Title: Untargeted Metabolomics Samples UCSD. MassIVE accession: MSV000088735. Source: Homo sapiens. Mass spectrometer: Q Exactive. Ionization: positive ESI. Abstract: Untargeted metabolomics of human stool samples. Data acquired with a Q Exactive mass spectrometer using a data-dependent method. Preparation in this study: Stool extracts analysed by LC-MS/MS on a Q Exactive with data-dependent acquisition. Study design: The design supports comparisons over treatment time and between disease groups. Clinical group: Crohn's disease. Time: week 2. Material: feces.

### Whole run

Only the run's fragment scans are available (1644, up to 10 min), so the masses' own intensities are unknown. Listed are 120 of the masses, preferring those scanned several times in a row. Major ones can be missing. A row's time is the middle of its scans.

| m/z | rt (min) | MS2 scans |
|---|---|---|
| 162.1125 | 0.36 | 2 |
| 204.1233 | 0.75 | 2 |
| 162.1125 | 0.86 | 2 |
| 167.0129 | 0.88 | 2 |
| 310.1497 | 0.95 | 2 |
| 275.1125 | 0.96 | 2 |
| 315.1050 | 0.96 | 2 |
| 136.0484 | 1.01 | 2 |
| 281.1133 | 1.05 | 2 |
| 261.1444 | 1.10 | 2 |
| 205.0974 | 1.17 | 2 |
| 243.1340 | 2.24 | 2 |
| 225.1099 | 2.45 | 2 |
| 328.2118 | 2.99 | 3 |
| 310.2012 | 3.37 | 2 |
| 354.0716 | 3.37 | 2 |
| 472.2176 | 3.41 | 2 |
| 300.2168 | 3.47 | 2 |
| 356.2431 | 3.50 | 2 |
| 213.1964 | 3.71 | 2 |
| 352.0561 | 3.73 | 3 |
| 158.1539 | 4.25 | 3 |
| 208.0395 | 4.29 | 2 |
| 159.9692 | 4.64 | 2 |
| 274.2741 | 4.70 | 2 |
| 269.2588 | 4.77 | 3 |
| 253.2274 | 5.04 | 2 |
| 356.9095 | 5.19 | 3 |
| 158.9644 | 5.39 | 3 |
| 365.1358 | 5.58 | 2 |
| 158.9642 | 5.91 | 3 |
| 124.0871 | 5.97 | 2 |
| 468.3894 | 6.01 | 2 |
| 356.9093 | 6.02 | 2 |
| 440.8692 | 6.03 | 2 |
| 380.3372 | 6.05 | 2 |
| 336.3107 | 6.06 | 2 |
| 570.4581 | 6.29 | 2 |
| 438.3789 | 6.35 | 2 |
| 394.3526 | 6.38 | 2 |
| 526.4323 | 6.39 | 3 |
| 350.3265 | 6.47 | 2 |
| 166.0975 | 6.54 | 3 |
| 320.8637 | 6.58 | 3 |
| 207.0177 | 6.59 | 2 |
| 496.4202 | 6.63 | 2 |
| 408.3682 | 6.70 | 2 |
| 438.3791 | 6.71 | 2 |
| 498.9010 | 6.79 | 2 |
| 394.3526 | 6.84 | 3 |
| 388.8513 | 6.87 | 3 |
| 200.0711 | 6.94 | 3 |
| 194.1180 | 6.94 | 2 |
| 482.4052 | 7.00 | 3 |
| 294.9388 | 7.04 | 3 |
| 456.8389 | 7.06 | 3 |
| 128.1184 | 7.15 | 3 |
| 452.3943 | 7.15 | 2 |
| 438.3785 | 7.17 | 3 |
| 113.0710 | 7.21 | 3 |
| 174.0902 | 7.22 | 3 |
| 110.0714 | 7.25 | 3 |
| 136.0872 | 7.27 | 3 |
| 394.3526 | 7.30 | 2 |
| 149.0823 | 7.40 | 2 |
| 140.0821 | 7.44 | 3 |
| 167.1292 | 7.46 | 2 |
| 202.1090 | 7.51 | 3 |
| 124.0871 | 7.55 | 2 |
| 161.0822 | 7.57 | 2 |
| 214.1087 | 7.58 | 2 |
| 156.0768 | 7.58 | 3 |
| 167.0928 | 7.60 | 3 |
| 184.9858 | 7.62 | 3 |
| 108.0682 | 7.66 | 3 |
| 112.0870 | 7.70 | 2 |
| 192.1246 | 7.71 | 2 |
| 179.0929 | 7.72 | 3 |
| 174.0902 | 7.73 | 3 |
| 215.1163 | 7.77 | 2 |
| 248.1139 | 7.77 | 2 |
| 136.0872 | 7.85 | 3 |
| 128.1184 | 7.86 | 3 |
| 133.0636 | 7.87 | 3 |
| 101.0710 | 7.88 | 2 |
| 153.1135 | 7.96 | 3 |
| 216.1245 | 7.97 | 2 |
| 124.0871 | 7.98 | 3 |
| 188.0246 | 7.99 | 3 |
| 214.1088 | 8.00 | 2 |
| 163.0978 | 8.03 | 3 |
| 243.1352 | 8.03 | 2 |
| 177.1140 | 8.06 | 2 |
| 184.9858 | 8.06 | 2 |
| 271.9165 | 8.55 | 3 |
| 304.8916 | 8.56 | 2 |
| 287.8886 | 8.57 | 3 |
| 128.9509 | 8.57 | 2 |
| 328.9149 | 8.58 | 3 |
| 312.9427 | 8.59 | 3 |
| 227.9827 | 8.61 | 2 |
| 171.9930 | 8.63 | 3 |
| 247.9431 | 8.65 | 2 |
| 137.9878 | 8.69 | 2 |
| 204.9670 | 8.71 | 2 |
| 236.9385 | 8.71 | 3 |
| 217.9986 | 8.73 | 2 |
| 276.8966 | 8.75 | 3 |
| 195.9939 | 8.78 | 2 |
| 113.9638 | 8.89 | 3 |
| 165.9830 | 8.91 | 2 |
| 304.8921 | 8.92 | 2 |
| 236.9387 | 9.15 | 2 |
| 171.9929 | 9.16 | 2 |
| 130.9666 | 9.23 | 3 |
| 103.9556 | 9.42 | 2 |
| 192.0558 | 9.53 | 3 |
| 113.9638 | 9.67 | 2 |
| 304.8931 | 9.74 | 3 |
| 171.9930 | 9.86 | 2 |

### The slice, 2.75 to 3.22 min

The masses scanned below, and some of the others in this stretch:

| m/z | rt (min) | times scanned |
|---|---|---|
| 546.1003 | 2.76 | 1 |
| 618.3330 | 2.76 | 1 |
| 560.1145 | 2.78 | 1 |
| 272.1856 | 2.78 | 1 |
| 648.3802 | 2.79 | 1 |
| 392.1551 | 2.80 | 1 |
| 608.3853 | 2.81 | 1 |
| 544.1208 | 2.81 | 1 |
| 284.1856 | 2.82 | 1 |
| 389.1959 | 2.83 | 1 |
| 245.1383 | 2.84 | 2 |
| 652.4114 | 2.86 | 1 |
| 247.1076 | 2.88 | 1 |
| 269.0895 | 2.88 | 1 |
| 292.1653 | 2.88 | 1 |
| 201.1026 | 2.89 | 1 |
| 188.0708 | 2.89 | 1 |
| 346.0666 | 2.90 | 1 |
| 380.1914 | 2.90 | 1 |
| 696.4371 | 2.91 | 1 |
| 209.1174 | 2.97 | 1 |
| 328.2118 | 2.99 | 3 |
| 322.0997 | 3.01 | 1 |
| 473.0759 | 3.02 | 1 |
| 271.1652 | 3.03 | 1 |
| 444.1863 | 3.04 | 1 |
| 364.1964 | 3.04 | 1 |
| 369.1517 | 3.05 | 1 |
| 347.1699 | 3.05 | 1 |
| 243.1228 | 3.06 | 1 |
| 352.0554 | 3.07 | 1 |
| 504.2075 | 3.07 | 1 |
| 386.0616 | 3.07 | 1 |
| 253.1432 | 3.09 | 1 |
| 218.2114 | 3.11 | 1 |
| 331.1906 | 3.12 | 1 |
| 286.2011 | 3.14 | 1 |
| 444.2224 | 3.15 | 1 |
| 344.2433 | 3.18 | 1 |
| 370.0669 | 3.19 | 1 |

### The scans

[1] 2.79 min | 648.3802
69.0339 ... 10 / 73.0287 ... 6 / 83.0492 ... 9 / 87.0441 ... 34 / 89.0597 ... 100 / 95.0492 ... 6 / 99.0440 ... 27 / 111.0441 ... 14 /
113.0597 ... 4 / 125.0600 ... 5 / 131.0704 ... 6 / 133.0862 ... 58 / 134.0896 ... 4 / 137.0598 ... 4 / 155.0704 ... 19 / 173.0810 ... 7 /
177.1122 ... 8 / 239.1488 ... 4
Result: Likely formula C28H54O15 ([M+NH4]+, ion C28H58NO15+).
Ranked candidates for C28H54O15 [M+NH4]+:
OCCOCCOCCOCCOCCOCCOC1COC2C(OCCOCCOCCOCCOCCO)COC12 (in silico) 0.14
none of these 0.86
Peaks:
69.0339: C4H5O+
73.0287: C3H5O2+
83.0492: C5H7O+
87.0441: C4H7O2+
89.0597: C4H9O2+
95.0492: C6H7O+
99.0440: C5H7O2+
111.0441: C6H7O2+
113.0597: C6H9O2+
125.0600: C7H9O2+
131.0704: C6H11O3+
133.0862: C6H13O3+
137.0598: C8H9O2+
155.0704: C8H11O3+
173.0810: C8H13O4+
177.1122: C8H17O4+
239.1488: C10H23O6+

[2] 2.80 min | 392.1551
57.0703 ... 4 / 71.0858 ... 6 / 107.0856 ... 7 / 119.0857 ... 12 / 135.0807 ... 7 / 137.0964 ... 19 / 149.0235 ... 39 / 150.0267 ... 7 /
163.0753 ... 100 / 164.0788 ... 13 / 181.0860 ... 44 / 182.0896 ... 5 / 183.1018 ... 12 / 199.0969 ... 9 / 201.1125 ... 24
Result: Likely formula C16H22O10 ([M+NH4]+, ion C16H26NO10+).
Ranked candidates for C16H22O10 [M+NH4]+:
CC(=CC1C(C(=O)OC2OC(C(=O)O)C(O)C(O)C2O)C1(C)C)C(=O)O 0.13
none of these 0.87
Peaks:
57.0703: C4H9+
71.0858: C5H11+
107.0856: C8H11+
119.0857: C9H11+
135.0807: C9H11O+
137.0964: C9H13O+
149.0235: C8H5O3+
163.0753: C10H11O2+
181.0860: C10H13O3+
183.1018: C10H15O3+
199.0969: C10H15O4+ loss of C6H11NO6
201.1125: C10H17O4+ loss of C6H9NO6

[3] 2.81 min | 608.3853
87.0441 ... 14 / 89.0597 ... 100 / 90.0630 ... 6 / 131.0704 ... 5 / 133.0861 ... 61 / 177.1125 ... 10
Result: C26H54O14, [M+NH4]+: HO-PEG13-OH or an isomer (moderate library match). OCCOCCOCCOCCOCCOCCOCCOCCOCCOCCOCCOCCOCCO.
Peaks:
87.0441: C4H7O2+
89.0597: C4H9O2+
133.0861: C6H13O3+
177.1125: C8H17O4+

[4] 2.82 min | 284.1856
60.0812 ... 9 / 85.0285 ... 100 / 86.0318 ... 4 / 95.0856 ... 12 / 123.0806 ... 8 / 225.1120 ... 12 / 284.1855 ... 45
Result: [M+H]+ of CAR 8:2, C15H25NO4 (rule-based lipid annotation). The chain is known only by its carbons and double bonds.
Peaks:
60.0812: C3H10N+
85.0285: C4H5O2+ loss of C11H21NO2
95.0856: C7H11+ loss of C8H15NO4
123.0806: C8H11O+ loss of C7H15NO3
225.1120: C12H17O4+ loss of C3H9N
284.1855: C15H26NO4+ (precursor)

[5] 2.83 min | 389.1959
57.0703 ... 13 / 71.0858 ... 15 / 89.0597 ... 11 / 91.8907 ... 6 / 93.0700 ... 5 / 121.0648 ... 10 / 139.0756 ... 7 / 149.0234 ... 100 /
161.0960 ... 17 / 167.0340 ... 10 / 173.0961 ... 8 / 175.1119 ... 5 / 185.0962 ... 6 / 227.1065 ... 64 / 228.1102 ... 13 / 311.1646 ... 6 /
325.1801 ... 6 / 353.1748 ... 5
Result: Likely formula C22H28O6 ([M+H]+, ion C22H29O6+).
Ranked candidates for C22H28O6 [M+H]+:
COc1ccc(Cc2cccc(C)c2OC2CC(CO)C(O)C(O)C2O)cc1 0.06
COc1ccc(Cc2c(C)cccc2OC2CC(CO)C(O)C(O)C2O)cc1 0.04
COc1ccc(Cc2cc(C)ccc2OC2CC(CO)C(O)C(O)C2O)cc1 0.03
none of these 0.87
Peaks:
57.0703: C4H9+
71.0858: C5H11+
93.0700: C7H9+
121.0648: C8H9O+
139.0756: C8H11O2+
149.0234: C8H5O3+
161.0960: C11H13O+
167.0340: C8H7O4+
173.0961: C12H13O+
175.1119: C12H15O+
185.0962: C13H13O+
227.1065: C15H15O2+ loss of C7H14O4
311.1646: C20H23O3+ loss of C2H6O3
325.1801: C21H25O3+ loss of CH2O2 + H2O
353.1748: C22H25O4+ loss of 2 H2O

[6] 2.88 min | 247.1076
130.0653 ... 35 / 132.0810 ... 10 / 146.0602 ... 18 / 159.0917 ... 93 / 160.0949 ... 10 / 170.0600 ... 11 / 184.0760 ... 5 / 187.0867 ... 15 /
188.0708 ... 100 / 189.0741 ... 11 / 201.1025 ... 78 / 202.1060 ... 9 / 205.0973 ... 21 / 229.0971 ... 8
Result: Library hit: N-Acetyltryptophan; C13H14N2O3; [M+H]+; CC(O)=NC(Cc1c[nH]c2ccccc12)C(=O)O. (Carboxylic acids and derivatives).
Peaks:
130.0653: C9H8N+ indolylmethyl (quinolinium)
132.0810: C9H10N+ (*Cc1c[nH]c2ccccc12)
146.0602: C9H8NO+ loss of C4H7NO2
159.0917: C10H11N2+ tryptophan immonium
170.0600: C11H8NO+ loss of C2H7NO2
184.0760: C12H10NO+ loss of CH5NO2
187.0867: C11H11N2O+ loss of C2H4O2
188.0708: C11H10NO2+ (*C(Cc1c[nH]c2ccccc12)C(=O)O)
201.1025: C12H13N2O+ loss of CH2O2
205.0973: C11H13N2O2+ loss of C2H2O
229.0971: C13H13N2O2+ loss of H2O

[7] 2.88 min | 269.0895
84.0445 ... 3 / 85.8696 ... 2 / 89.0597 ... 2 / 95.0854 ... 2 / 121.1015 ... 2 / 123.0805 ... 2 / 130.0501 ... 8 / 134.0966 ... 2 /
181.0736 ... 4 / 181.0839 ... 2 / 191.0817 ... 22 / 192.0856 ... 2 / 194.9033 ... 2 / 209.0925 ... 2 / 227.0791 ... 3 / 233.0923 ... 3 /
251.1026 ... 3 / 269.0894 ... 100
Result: Appears at about the same time as scan 6, and the two masses fit one molecule, C13H14N2O3, as [M+H]+ there and [M+Na]+ here. So this ion is probably C13H14N2NaO3+.
Peaks:
84.0445: C4H6NO+ loss of C9H8NNaO2
95.0854: C7H11+ loss of C6H3N2NaO3
121.1015: C9H13+ loss of C4HN2NaO3
123.0805: C8H11O+ loss of C5H3N2NaO2
130.0501: C5H8NO3+ loss of C8H6NNa
134.0966: C9H12N+ loss of C4H2NNaO3
181.0736: C10H10N2Na+ loss of C3H4O3
191.0817: C10H11N2O2+ loss of C3H3NaO
209.0925: C10H13N2O3+ loss of C3HNa
227.0791: C11H12N2NaO2+ loss of C2H2O
233.0923: C12H13N2O3+ loss of CHNa
269.0894: C13H14N2NaO3+ (precursor)

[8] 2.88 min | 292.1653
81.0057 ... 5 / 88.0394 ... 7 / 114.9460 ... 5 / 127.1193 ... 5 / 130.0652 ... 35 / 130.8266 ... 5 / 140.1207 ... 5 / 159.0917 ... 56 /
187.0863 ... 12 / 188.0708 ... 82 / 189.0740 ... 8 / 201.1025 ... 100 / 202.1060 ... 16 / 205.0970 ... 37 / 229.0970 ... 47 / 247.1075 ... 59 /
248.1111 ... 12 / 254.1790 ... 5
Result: Likely formula C15H18N2O3 ([M+NH4]+, ion C15H22N3O3+). Class: Carboxylic acids and derivatives.
Ranked candidates for C15H18N2O3 [M+NH4]+:
3-(1H-indol-3-yl)-2-(2-methylpropanamido)propanoic acid, CC(C)C(=O)NC(Cc1c[nH]c2ccccc12)C(=O)O 0.13
ethyl (2S)-2-acetamido-3-(1H-indol-3-yl)propanoate, CCOC(=O)C(Cc1c[nH]c2ccccc12)NC(C)=O 0.07
C4:0 N-Acyl Tryptophan, CCCC(=O)NC(Cc1c[nH]c2ccccc12)C(=O)O (in silico) 0.06
none of these 0.74
Peaks:
88.0394: C3H6NO2+
130.0652: C9H8N+ loss of C6H14N2O3
159.0917: C10H11N2+ loss of C5H11NO3
187.0863: C11H11N2O+ loss of C4H11NO2
188.0708: C11H10NO2+ loss of C4H12N2O
201.1025: C12H13N2O+ loss of C3H9NO2
205.0970: C11H13N2O2+ loss of C4H9NO
229.0970: C13H13N2O2+
247.1075: C13H15N2O3+ loss of C2H7N

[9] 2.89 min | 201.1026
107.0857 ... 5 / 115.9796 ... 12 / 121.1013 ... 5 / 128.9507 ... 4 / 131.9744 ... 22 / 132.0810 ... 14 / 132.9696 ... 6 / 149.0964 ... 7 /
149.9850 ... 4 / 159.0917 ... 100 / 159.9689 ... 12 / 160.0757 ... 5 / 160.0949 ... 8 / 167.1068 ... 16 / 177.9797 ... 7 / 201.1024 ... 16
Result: Tentative composition C12H13N2O+.
Peaks:
107.0857: C8H11+ loss of C4H2N2O
132.0810: C9H10N+ loss of C3H3NO
159.0917: C10H11N2+ loss of C2H2O
160.0757: C10H10NO+ loss of C2H3N
201.1024: C12H13N2O+ (precursor)

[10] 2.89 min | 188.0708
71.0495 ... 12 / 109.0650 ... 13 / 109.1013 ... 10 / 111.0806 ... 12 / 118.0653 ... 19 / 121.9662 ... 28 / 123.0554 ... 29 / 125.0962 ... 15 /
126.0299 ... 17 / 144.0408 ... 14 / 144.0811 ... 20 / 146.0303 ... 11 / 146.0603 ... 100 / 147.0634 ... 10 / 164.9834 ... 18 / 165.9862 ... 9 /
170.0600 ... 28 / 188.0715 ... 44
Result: The ion is C11H10NO2+.

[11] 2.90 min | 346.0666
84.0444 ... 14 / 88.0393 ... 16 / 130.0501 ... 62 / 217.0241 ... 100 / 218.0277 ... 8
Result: Mass differences fit C5H7NO3 to 217.0241. Ranked ion formulas (unconfirmed): C11H18NNaO8P+, score 0.57. If right, neutral C11H18NO8P, [M+Na]+. Assuming C11H18NNaO8P+: assigned product ions: 217.0241 C6H11NaO5P+, 130.0501 C5H8NO3+, 88.0393 C3H6NO2+, 84.0444 C4H6NO+. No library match.

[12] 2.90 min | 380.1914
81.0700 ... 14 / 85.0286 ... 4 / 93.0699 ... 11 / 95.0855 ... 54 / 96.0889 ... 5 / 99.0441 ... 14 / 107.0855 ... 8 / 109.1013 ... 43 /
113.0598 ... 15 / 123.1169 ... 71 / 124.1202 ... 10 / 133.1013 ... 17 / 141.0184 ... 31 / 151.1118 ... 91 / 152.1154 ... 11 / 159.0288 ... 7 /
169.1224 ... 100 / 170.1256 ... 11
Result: Likely formula C16H26O9 ([M+NH4]+, ion C16H30NO9+).
Peaks:
81.0700: C6H9+
85.0286: C4H5O2+
93.0699: C7H9+
95.0855: C7H11+
99.0441: C5H7O2+
107.0855: C8H11+
109.1013: C8H13+
113.0598: C6H9O2+
123.1169: C9H15+
133.1013: C10H13+
141.0184: C6H5O4+
151.1118: C10H15O+
159.0288: C6H7O5+
169.1224: C10H17O2+

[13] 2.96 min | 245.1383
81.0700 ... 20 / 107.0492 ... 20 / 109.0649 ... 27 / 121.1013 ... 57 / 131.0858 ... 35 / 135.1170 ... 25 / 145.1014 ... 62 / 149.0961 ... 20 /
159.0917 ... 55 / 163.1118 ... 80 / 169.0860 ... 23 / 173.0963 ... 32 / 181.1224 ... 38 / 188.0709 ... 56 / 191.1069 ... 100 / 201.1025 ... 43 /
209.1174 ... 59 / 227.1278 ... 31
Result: Likely formula C12H20O5 ([M+H]+, ion C12H21O5+).
Peaks:
81.0700: C6H9+ loss of C6H12O5
107.0492: C7H7O+
109.0649: C7H9O+ loss of C5H12O4
121.1013: C9H13+ loss of C3H8O5
131.0858: C10H11+
135.1170: C10H15+ loss of C2H6O5
145.1014: C11H13+
149.0961: C10H13O+
163.1118: C11H15O+
169.0860: C9H13O3+ loss of C3H8O2
173.0963: C12H13O+
181.1224: C11H17O2+ loss of CH2O2 + H2O
191.1069: C12H15O2+ loss of 3 H2O
209.1174: C12H17O3+ loss of 2 H2O
227.1278: C12H19O4+ loss of H2O

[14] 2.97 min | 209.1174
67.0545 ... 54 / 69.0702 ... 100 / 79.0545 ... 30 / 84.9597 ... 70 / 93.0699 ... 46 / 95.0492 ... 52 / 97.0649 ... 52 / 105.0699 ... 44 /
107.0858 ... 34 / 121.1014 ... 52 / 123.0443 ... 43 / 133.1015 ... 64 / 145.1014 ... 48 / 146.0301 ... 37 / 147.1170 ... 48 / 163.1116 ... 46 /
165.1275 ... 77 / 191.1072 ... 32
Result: The ion is C12H17O3+.
Peaks:
67.0545: C5H7+ loss of C7H10O3
69.0702: C5H9+ loss of C7H8O3
79.0545: C6H7+ loss of C6H10O3
93.0699: C7H9+ loss of C5H8O3
95.0492: C6H7O+ loss of C6H10O2
97.0649: C6H9O+ loss of C6H8O2
105.0699: C8H9+ loss of C4H8O3
107.0858: C8H11+ loss of C4H6O3
121.1014: C9H13+ loss of C3H4O3
123.0443: C7H7O2+ loss of C5H10O
133.1015: C10H13+ loss of C2H4O3
145.1014: C11H13+ loss of CH2O2 + H2O
147.1170: C11H15+ loss of CH2O3
163.1116: C11H15O+ loss of CH2O2
165.1275: C11H17O+ loss of CO2
191.1072: C12H15O2+ loss of H2O

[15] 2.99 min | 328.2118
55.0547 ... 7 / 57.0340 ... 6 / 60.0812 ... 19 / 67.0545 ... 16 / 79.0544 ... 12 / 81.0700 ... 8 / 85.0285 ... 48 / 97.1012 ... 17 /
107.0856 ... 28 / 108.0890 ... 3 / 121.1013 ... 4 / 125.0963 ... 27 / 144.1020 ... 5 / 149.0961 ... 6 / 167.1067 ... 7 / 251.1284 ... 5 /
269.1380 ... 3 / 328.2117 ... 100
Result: CAR 10:2;O, C17H29NO5, [M+H]+; acylcarnitine by its class-specific fragments.
Peaks:
55.0547: C4H7+
57.0340: C3H5O+
60.0812: C3H10N+
67.0545: C5H7+
79.0544: C6H7+
81.0700: C6H9+
85.0285: C4H5O2+
97.1012: C7H13+
107.0856: C8H11+
121.1013: C9H13+
125.0963: C8H13O+
144.1020: C7H14NO2+ loss of C10H16O3
149.0961: C10H13O+ loss of C7H17NO4
167.1067: C10H15O2+ loss of C7H15NO3
251.1284: C14H19O4+
269.1380: C14H21O5+ loss of C3H9N
328.2117: C17H30NO5+ (precursor)

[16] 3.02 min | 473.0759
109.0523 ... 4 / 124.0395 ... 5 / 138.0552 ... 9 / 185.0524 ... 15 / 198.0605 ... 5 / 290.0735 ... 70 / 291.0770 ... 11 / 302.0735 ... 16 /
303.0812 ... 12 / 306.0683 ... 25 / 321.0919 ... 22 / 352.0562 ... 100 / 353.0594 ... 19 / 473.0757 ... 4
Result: By mass alone: 138.0552 C7H8NO2+, 124.0395 C6H6NO2+. No confident formula. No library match.

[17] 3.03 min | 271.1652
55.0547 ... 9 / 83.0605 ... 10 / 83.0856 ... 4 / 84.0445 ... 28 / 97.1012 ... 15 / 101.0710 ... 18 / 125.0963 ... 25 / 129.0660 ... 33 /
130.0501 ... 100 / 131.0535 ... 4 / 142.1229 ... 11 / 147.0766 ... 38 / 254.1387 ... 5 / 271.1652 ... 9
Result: Likely formula C13H22N2O4 ([M+H]+, ion C13H23N2O4+). Class: Carboxylic acids and derivatives.
Peaks:
55.0547: C4H7+
83.0605: C4H7N2+ loss of C9H16O4
83.0856: C6H11+ loss of C7H12N2O4
84.0445: C4H6NO+ loss of C9H17NO3
97.1012: C7H13+ loss of C6H10N2O4
101.0710: C4H9N2O+ loss of C9H14O3
125.0963: C8H13O+ loss of C5H10N2O3
129.0660: C5H9N2O2+ loss of C8H14O2
130.0501: C5H8NO3+ loss of C8H15NO
142.1229: C8H16NO+ loss of C5H7NO3
147.0766: C5H11N2O3+ loss of C8H12O
254.1387: C13H20NO4+ loss of NH3
271.1652: C13H23N2O4+ (precursor)

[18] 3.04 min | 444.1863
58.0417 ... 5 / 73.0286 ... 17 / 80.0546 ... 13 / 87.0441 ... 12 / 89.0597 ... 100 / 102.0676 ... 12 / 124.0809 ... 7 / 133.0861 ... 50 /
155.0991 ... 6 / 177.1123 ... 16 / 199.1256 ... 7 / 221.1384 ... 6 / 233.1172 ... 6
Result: Tentative composition C20H30NO10+. This spectrum alone may not be enough to confirm it.
Peaks:
73.0286: C3H5O2+
87.0441: C4H7O2+
89.0597: C4H9O2+
133.0861: C6H13O3+
177.1123: C8H17O4+
221.1384: C10H21O5+
233.1172: C14H17O3+

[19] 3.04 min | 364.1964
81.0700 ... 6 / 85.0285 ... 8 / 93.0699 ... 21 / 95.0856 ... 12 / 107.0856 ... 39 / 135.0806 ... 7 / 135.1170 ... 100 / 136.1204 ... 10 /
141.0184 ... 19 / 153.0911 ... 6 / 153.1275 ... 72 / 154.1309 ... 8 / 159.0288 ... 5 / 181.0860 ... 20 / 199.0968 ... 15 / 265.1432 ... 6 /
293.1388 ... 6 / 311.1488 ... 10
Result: Likely formula C16H26O8 ([M+NH4]+, ion C16H30NO8+). Class: Organooxygen compounds.
Peaks:
81.0700: C6H9+
85.0285: C4H5O2+
93.0699: C7H9+
95.0856: C7H11+
107.0856: C8H11+
135.0806: C9H11O+
135.1170: C10H15+
141.0184: C6H5O4+
153.0911: C9H13O2+
153.1275: C10H17O+
159.0288: C6H7O5+
181.0860: C10H13O3+
199.0968: C10H15O4+ loss of C6H15NO4
265.1432: C15H21O4+
293.1388: C16H21O5+
311.1488: C16H23O6+ loss of 2 H2O + NH3

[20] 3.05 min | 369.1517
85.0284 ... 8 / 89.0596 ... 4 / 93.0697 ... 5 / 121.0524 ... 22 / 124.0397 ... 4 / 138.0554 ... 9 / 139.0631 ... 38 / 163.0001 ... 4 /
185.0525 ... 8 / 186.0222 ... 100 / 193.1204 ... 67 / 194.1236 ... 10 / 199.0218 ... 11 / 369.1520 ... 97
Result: Comes out with scan 19, and together they fit one molecule, C16H26O8, as [M+NH4]+ there and [M+Na]+ here. So this ion is probably C16H26NaO8+.

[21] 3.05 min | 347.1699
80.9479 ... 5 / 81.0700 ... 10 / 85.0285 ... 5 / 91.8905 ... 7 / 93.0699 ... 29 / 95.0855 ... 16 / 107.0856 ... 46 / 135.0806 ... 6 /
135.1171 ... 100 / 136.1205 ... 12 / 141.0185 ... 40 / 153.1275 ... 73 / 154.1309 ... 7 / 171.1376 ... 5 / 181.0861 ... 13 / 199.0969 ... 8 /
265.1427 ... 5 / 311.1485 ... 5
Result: Appears at about the same time as scan 19, and together they fit one molecule, C16H26O8, as [M+NH4]+ there and [M+H]+ here. The ion is then C16H27O8+.
Peaks:
81.0700: C6H9+
85.0285: C4H5O2+
93.0699: C7H9+
95.0855: C7H11+
107.0856: C8H11+
135.0806: C9H11O+
135.1171: C10H15+
141.0185: C6H5O4+
153.1275: C10H17O+ loss of C6H10O7
171.1376: C10H19O2+ loss of C6H8O6
181.0861: C10H13O3+ loss of C6H14O5
199.0969: C10H15O4+ loss of C6H12O4
265.1427: C15H21O4+
311.1485: C16H23O6+ loss of 2 H2O

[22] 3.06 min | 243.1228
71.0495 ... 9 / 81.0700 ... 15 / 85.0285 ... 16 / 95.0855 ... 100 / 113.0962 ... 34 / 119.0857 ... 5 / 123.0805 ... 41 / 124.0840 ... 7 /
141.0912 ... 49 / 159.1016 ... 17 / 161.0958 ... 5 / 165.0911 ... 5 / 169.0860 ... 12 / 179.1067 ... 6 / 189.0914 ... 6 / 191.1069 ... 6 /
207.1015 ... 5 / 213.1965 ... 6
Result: Likely formula C12H18O5 ([M+H]+, ion C12H19O5+).
Peaks:
71.0495: C4H7O+ loss of C8H12O4
81.0700: C6H9+ loss of C6H10O5
85.0285: C4H5O2+ loss of C8H14O3
95.0855: C7H11+ loss of C5H8O5
113.0962: C7H13O+ loss of C5H6O4
119.0857: C9H11+ loss of C3H8O5
123.0805: C8H11O+ loss of C4H8O4
141.0912: C8H13O2+ loss of C4H6O3
159.1016: C8H15O3+ loss of C4H4O2
161.0958: C11H13O+
165.0911: C10H13O2+ loss of C2H6O3
169.0860: C9H13O3+ loss of C3H6O2
179.1067: C11H15O2+ loss of CH2O2 + H2O
189.0914: C12H13O2+ loss of 3 H2O
207.1015: C12H15O3+ loss of 2 H2O

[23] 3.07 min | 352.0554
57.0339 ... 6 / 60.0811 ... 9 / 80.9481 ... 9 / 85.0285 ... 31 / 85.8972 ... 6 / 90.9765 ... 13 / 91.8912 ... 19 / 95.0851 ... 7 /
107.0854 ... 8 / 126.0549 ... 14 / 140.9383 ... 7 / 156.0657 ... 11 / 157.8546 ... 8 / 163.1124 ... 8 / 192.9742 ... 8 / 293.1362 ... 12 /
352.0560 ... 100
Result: By mass alone: 156.0657 C7H10NO3+, 126.0549 C6H8NO2+, 107.0854 C8H11+, 95.0851 C7H11+, 85.0285 C4H5O2+, 60.0811 C3H10N+, 57.0339 C3H5O+. Possible markers: 85.0285 (the acylcarnitine marker). No confident formula. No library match.

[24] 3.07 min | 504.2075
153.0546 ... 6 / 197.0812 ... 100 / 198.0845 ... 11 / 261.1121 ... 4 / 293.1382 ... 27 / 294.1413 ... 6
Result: Likely formula C22H30O12 ([M+NH4]+, ion C22H34NO12+).
Peaks:
153.0546: C8H9O3+
197.0812: C10H13O4+
261.1121: C15H17O4+
293.1382: C16H21O5+

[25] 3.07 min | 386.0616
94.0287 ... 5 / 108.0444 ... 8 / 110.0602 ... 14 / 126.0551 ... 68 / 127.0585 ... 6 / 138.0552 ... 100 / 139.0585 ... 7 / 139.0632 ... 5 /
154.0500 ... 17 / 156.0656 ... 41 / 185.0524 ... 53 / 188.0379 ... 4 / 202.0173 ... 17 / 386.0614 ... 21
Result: Likely formula C15H13F2N3O5S ([M+H]+, ion C15H14F2N3O5S+). Class: Benzimidazoles.
Ranked candidates for C15H13F2N3O5S [M+H]+:
COc1c(CS(=O)(=O)c2nc3ccc(OC(F)F)cc3[nH]2)[nH]ccc1=O (in silico) 0.18
none of these 0.82
Peaks:
94.0287: C5H4NO+
108.0444: C6H6NO+
110.0602: C6H8NO+
126.0551: C6H8NO2+
138.0552: C7H8NO2+
185.0524: C8H7F2N2O+
386.0614: C15H14F2N3O5S+ (precursor)

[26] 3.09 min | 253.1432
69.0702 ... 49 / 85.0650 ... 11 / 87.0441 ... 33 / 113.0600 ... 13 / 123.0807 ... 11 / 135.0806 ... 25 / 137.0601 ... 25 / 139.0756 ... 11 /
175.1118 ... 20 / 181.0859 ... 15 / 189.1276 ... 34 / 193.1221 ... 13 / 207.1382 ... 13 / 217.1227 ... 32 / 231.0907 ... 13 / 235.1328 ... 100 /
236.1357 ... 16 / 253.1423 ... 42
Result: Likely formula C14H20O4 ([M+H]+, ion C14H21O4+).
Peaks:
69.0702: C5H9+ loss of C9H12O4
85.0650: C5H9O+ loss of C9H12O3
87.0441: C4H7O2+ loss of C10H14O2
113.0600: C6H9O2+ loss of C8H12O2
123.0807: C8H11O+ loss of C6H10O3
135.0806: C9H11O+ loss of C5H10O3
137.0601: C8H9O2+ loss of C6H12O2
139.0756: C8H11O2+ loss of C6H10O2
175.1118: C12H15O+ loss of C2H6O3
181.0859: C10H13O3+ loss of C4H8O
189.1276: C13H17O+ loss of CH2O2 + H2O
193.1221: C12H17O2+ loss of C2H4O2
207.1382: C13H19O2+ loss of CH2O2
217.1227: C14H17O2+ loss of 2 H2O
235.1328: C14H19O3+ loss of H2O
253.1423: C14H21O4+ (precursor)

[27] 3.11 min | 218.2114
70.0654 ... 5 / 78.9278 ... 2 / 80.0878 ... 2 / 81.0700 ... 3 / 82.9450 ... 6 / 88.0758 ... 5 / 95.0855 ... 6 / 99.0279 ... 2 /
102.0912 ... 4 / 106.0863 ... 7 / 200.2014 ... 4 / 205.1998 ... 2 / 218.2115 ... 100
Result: The ion is C12H28NO2+.
Peaks:
81.0700: C6H9+
95.0855: C7H11+
200.2014: C12H26NO+ loss of H2O
218.2115: C12H28NO2+ (precursor)

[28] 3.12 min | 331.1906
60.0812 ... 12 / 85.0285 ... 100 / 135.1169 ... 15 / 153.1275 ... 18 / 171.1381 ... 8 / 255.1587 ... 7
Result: Tentative composition C20H27O4+.
Peaks:
85.0285: C4H5O2+
135.1169: C10H15+ loss of C10H12O4
153.1275: C10H17O+ loss of C10H10O3
171.1381: C10H19O2+ loss of C10H8O2
255.1587: C14H23O4+ loss of C6H4

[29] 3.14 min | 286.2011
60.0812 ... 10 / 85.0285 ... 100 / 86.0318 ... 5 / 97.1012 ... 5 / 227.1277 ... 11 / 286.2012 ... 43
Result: The ion is C15H28NO4+. Class: Fatty Acyls.
Peaks:
60.0812: C3H10N+
85.0285: C4H5O2+
97.1012: C7H13+ loss of C8H15NO4
227.1277: C12H19O4+ loss of C3H9N
286.2012: C15H28NO4+ (precursor)

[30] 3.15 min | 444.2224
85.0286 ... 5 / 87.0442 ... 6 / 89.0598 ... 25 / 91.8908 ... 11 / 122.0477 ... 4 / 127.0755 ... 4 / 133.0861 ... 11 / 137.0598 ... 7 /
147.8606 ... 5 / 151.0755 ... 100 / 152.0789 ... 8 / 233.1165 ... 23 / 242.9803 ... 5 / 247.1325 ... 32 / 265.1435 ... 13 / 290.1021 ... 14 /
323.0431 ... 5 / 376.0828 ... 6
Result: Likely formula C21H30O9 ([M+NH4]+, ion C21H34NO9+).
Peaks:
85.0286: C4H5O2+
87.0442: C4H7O2+
89.0598: C4H9O2+
127.0755: C7H11O2+
133.0861: C6H13O3+
137.0598: C8H9O2+
151.0755: C9H11O2+
233.1165: C14H17O3+
247.1325: C15H19O3+ loss of C6H15NO6
265.1435: C15H21O4+ loss of C6H13NO5

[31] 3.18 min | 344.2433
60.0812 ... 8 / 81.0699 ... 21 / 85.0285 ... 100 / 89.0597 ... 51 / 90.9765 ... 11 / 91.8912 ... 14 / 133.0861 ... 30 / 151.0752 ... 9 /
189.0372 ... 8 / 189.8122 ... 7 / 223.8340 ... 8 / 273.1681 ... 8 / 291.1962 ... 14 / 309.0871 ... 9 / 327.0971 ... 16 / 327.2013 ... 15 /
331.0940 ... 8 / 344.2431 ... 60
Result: Lipid: CAR 11:1;O (C18H33NO5, [M+H]+).
Peaks:
60.0812: C3H10N+
81.0699: C6H9+
85.0285: C4H5O2+
151.0752: C9H11O2+
291.1962: C18H27O3+ loss of 2 H2O + NH3
344.2431: C18H34NO5+ (precursor)

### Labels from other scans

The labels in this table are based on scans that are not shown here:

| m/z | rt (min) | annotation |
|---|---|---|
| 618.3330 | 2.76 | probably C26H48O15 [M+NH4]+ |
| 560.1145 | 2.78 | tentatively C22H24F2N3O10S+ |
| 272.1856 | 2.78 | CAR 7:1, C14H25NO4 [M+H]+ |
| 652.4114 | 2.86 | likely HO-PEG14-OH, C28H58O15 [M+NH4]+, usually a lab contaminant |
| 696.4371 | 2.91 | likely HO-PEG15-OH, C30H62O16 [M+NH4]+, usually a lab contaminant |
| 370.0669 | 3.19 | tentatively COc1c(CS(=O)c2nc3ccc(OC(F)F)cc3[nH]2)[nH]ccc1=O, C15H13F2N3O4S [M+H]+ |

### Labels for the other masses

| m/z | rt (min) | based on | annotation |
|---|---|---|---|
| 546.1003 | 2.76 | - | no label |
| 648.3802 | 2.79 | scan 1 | probably C28H54O15 [M+NH4]+ |
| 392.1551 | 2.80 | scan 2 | probably C16H22O10 [M+NH4]+ |
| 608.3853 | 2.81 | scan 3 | tentatively HO-PEG13-OH or an isomer, C26H54O14 [M+NH4]+, usually a lab contaminant |
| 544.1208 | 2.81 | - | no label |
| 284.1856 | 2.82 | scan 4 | CAR 8:2, C15H25NO4 [M+H]+ |
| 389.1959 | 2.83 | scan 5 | probably C22H28O6 [M+H]+ |
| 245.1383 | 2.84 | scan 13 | probably C12H20O5 [M+H]+ |
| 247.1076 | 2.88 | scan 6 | putatively N-Acetyltryptophan, C13H14N2O3 [M+H]+ |
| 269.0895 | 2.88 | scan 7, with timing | probably [M+Na]+ of the molecule that gives 247.1076 (putatively N-Acetyltryptophan) |
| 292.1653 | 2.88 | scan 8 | probably C15H18N2O3 [M+NH4]+ |
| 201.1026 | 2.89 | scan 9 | tentatively C12H13N2O+ |
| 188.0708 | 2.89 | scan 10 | probably C11H10NO2+ |
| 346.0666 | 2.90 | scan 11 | no label |
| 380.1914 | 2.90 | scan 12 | probably C16H26O9 [M+NH4]+ |
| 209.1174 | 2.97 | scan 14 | C12H17O3+ |
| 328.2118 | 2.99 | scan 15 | CAR 10:2;O, C17H29NO5 [M+H]+ |
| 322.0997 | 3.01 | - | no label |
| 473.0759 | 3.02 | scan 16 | no label |
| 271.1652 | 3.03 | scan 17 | probably C13H22N2O4 [M+H]+ |
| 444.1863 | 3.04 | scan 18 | tentatively C20H30NO10+ |
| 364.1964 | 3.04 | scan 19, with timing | probably [M+NH4]+ of the molecule that gives 347.1699 (C16H26O8) |
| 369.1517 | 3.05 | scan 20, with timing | probably [M+Na]+ of the molecule that gives 347.1699 (C16H26O8) |
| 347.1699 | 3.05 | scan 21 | probably C16H26O8 [M+H]+ |
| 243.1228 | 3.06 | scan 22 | probably C12H18O5 [M+H]+ |
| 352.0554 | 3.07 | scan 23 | no label |
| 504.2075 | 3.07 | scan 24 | probably C22H30O12 [M+NH4]+ |
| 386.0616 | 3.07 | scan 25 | probably C15H13F2N3O5S [M+H]+ |
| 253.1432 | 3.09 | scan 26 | probably C14H20O4 [M+H]+ |
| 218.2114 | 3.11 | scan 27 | C12H28NO2+ |
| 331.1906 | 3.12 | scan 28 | tentatively C20H27O4+ |
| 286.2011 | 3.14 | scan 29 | C15H28NO4+ |
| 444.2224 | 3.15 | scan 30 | probably C21H30O9 [M+NH4]+ |
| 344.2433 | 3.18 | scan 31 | CAR 11:1;O, C18H33NO5 [M+H]+ |

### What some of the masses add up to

- At 2.88 min, 2 masses probably come from one molecule, putatively N-Acetyltryptophan (C13H14N2O3): 247.1076 [M+H]+ and 269.0895 [M+Na]+.
- At 3.05 min, 3 masses probably come from one molecule, C16H26O8: 347.1699 [M+H]+, 369.1517 [M+Na]+ and 364.1964 [M+NH4]+.